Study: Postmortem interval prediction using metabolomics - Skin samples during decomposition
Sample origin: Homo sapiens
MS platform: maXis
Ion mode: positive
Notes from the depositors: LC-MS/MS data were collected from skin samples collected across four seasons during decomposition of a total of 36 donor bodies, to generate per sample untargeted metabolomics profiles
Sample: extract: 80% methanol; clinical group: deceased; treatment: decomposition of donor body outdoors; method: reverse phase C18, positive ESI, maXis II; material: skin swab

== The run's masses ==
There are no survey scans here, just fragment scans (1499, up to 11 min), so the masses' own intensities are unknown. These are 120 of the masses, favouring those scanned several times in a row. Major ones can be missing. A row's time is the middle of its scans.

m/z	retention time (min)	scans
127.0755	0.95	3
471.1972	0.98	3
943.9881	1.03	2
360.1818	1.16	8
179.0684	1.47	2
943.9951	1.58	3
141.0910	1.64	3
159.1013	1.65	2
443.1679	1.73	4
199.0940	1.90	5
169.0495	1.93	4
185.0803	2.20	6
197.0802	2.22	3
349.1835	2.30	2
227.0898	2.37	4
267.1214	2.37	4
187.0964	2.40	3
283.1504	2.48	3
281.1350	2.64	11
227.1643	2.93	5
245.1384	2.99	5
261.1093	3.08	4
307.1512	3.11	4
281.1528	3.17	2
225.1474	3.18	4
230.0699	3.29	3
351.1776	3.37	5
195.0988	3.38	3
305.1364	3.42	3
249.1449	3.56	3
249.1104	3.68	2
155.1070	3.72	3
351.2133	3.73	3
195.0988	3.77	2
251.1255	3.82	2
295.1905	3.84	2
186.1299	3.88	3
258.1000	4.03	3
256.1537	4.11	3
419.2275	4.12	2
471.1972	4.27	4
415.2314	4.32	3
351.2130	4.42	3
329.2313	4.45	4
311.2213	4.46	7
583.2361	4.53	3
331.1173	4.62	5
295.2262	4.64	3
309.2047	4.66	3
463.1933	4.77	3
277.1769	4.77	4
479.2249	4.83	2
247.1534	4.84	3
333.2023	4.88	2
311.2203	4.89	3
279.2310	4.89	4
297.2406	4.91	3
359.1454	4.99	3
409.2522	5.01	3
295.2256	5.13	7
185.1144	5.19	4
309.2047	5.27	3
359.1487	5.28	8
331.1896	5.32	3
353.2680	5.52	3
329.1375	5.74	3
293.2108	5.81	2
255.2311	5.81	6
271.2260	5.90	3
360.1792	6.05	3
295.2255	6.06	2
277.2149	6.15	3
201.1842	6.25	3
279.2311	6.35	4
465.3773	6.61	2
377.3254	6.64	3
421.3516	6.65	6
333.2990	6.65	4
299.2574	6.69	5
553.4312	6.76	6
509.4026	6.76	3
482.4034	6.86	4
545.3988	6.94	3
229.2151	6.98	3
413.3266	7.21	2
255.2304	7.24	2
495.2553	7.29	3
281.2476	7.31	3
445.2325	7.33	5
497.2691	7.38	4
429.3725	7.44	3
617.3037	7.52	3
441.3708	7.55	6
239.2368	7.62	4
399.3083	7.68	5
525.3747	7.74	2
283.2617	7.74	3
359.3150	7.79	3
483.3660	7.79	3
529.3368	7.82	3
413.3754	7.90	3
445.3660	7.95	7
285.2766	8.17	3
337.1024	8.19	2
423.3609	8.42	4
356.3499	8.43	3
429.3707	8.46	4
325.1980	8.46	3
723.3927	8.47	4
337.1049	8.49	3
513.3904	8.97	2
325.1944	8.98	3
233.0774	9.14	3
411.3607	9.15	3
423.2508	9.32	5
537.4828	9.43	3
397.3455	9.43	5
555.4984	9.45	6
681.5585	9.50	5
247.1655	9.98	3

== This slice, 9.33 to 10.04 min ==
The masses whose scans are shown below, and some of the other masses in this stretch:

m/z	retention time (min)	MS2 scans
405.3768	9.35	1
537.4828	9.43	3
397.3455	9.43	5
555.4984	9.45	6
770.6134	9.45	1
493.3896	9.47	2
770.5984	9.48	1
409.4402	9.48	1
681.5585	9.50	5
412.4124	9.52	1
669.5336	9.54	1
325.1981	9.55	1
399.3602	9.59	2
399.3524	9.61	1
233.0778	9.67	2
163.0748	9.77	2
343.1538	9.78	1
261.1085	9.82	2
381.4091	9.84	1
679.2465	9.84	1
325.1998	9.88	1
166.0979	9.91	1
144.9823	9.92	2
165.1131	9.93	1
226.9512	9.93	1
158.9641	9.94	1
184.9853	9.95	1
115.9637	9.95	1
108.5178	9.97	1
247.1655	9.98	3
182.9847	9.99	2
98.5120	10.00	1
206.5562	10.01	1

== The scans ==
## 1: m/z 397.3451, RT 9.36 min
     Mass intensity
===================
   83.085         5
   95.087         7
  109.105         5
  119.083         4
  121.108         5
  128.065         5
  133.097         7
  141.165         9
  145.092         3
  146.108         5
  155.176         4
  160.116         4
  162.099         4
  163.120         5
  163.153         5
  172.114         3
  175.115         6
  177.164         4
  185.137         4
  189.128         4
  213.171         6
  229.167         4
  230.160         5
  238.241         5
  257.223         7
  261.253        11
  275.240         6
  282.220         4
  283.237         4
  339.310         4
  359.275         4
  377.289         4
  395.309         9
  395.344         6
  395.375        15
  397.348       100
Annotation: Best ion formula, uncertain: C28H45O+. A better scan would help confirm this.

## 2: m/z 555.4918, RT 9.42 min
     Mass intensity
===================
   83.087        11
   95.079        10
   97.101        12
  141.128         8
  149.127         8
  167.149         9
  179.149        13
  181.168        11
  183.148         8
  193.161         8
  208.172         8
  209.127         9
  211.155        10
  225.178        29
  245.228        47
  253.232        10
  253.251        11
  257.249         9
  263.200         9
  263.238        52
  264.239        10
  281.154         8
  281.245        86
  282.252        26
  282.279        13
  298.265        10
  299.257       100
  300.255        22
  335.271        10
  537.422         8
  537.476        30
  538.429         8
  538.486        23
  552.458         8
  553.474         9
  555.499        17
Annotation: Composition C34H67O5+; not identified further. A better scan would help confirm this. Confidence 0.92.
Assigned peaks:
- 83.087 C6H11+
- 97.101 C7H13+
- 141.128 C9H17O+
- 245.228 C18H29+
- 253.251 C17H33O+
- 257.249 C16H33O2+
- 263.200 C17H27O2+
- 263.238 C18H31O+
- 281.245 C18H33O2+
- 299.257 C18H35O3+
- 555.499 C34H67O5+ precursor

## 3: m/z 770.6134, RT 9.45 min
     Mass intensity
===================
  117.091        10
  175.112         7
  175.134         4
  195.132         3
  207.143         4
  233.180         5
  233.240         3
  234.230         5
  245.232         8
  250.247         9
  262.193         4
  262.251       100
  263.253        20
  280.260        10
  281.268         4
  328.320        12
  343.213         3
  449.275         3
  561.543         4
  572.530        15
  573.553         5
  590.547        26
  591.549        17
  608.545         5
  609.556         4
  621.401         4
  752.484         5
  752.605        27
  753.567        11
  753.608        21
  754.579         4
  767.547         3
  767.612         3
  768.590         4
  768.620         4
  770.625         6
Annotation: Ion C44H84NO9+, likely [M+H]+ of C44H83NO9; structure open. Confidence 0.91. Likely class: Sphingolipids.
Assigned peaks:
- 117.091 C6H13O2+
- 175.112 C12H15O+
- 262.251 C18H32N+
- 328.320 C20H42NO2+
- 561.543 C41H69+
- 572.530 C34H70NO5+
- 590.547 C38H72NO3+
- 591.549 C42H71O+
- 608.545 C41H70NO2+
- 752.605 C44H82NO8+

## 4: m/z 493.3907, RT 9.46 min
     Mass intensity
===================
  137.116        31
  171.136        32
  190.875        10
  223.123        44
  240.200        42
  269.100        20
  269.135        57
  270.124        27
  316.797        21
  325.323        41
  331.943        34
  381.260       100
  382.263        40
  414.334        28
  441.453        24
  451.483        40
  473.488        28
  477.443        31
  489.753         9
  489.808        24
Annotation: Best ion formula, uncertain: C28H54NaO5+. A better scan would help confirm this.

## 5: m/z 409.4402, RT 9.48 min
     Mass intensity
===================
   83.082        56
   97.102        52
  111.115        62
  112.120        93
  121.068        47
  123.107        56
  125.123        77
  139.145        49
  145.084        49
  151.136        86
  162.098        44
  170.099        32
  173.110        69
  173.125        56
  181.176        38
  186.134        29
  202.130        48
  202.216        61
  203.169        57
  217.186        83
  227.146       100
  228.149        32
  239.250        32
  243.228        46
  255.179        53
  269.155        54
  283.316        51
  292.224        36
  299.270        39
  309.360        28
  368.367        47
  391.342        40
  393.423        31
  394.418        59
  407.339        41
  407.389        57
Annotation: By mass alone: 111.115 C8H15+, 97.102 C7H13+.

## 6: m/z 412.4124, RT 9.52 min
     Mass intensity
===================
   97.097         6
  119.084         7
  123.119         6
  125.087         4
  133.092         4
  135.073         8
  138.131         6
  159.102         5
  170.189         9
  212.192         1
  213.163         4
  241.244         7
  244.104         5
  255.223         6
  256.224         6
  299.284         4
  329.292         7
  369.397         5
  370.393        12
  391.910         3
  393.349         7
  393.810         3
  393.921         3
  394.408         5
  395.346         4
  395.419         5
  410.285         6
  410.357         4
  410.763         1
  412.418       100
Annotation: Best ion formula, uncertain: C26H54NO2+. A better scan would help confirm this.

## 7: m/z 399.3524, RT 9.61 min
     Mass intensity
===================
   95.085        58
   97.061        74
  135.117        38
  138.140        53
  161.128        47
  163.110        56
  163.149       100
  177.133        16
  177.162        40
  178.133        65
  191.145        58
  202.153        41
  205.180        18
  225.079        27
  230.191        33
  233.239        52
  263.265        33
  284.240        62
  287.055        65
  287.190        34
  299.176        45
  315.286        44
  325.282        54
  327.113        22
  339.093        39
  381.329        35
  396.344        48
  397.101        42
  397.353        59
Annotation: By mass alone: 163.149 C12H19+, 135.117 C10H15+.

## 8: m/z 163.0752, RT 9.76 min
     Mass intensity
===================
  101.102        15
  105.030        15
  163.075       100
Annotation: Best ion formula, uncertain: C10H11O2+. A better scan would help confirm this.

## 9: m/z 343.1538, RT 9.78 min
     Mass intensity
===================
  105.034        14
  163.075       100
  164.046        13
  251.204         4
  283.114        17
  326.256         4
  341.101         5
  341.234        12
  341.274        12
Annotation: Likely Di(propylene glycol) dibenzoate, CC(COCC(C)OC(=O)c1ccccc1)OC(=O)c1ccccc1 (C20H22O5, [M+H]+). Confidence 0.75.
Ranked candidates for C20H22O5 [M+H]+:
- 75% Di(propylene glycol) dibenzoate, CC(COCC(C)OC(=O)c1ccccc1)OC(=O)c1ccccc1
- 25% something else
Assigned peaks:
- 105.034 C7H5O+ benzoyl
- 163.075 C10H11O2+ (piece *CC(C)OC(=O)c1ccccc1)

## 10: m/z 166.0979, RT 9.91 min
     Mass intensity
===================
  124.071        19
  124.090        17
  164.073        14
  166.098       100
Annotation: Composition C8H12N3O+; not identified further. A better scan would help confirm this.

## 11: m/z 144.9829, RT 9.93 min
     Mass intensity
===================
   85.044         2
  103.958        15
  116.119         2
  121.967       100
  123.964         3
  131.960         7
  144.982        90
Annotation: Best ion formula, uncertain: C5H2N2NaS+. A better scan would help confirm this. Some main peaks are unassigned, so the spectrum may be mixed.

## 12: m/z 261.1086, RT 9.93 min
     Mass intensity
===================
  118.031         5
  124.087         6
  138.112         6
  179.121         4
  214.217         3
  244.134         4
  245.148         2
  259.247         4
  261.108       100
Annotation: Composition C13H18NaO4+; not identified further. Another ion of the same compound would help confirm this.

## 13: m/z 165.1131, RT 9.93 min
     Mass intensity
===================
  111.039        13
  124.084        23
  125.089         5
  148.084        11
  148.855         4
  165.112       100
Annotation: Best ion formula, uncertain: C8H13N4+. A better scan would help confirm this.

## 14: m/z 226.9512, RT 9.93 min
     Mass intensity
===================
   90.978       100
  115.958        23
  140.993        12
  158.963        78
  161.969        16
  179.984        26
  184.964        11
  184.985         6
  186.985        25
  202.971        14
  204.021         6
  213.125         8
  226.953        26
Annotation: Likely salt cluster ion. Confidence 0.80.

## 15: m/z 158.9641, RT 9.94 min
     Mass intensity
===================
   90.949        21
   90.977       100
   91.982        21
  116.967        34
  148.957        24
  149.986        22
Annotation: Likely salt cluster ion. A better scan would help confirm this. Confidence 0.95.

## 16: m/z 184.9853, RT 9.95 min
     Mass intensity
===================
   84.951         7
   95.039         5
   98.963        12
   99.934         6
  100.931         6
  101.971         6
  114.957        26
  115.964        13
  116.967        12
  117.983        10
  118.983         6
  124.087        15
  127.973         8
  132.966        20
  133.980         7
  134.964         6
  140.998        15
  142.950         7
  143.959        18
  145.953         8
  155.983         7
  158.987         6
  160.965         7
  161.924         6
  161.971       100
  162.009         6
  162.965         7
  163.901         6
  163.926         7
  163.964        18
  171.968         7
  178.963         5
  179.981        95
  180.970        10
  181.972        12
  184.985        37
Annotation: Likely inorganic or metal-containing ion. Confidence 0.80.

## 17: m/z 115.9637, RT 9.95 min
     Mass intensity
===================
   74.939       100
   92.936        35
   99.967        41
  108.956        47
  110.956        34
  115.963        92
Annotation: Likely inorganic or metal-containing ion. A better scan would help confirm this. Confidence 0.78.

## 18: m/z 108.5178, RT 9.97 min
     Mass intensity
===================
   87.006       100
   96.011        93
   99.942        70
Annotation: Likely inorganic or metal-containing ion. A better scan would help confirm this. Confidence 0.78.

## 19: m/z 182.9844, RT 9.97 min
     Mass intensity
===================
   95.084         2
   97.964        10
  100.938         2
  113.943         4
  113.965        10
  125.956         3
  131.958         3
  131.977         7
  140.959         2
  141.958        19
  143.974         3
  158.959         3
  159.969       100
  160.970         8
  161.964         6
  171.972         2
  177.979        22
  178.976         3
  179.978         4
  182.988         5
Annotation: Likely inorganic or metal-containing ion. Confidence 0.80.

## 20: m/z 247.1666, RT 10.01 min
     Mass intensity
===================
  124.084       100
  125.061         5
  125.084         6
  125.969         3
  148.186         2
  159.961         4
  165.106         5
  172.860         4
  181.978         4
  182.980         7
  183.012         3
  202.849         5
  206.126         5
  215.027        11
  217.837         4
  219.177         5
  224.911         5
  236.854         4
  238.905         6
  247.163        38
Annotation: Composition C12H19N6+; not identified further. A better scan would help confirm this. Some main peaks are unassigned, so the spectrum may be mixed.

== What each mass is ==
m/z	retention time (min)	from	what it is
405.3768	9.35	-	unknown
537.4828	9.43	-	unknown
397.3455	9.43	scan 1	tentatively C28H45O+
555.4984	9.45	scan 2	probably C34H67O5+
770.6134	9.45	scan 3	probably C44H83NO9 [M+H]+
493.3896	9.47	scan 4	tentatively C28H54NaO5+
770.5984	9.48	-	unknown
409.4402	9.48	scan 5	unknown
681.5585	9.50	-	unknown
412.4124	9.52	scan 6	tentatively C26H54NO2+
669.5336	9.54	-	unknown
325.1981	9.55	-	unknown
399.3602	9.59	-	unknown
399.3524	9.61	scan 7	unknown
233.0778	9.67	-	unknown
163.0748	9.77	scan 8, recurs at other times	tentatively C10H11O2+ (perhaps background, or a peak's tail)
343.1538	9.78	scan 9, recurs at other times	likely Di(propylene glycol) dibenzoate, C20H22O5 [M+H]+, usually a lab contaminant (perhaps background, or a peak's tail)
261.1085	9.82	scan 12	probably C13H18NaO4+
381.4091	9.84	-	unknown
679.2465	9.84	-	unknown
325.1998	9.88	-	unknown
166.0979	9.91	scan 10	probably C8H12N3O+
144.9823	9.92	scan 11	tentatively C5H2N2NaS+ (the spectrum may be mixed)
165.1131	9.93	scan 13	tentatively C8H13N4+
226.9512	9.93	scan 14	probably a salt cluster ion
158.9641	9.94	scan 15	probably a salt cluster ion
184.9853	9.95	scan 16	probably an inorganic or metal-containing ion
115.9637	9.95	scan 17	probably an inorganic or metal-containing ion
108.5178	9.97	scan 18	probably an inorganic or metal-containing ion
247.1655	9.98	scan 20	probably C12H19N6+ (the spectrum may be mixed)
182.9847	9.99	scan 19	probably an inorganic or metal-containing ion
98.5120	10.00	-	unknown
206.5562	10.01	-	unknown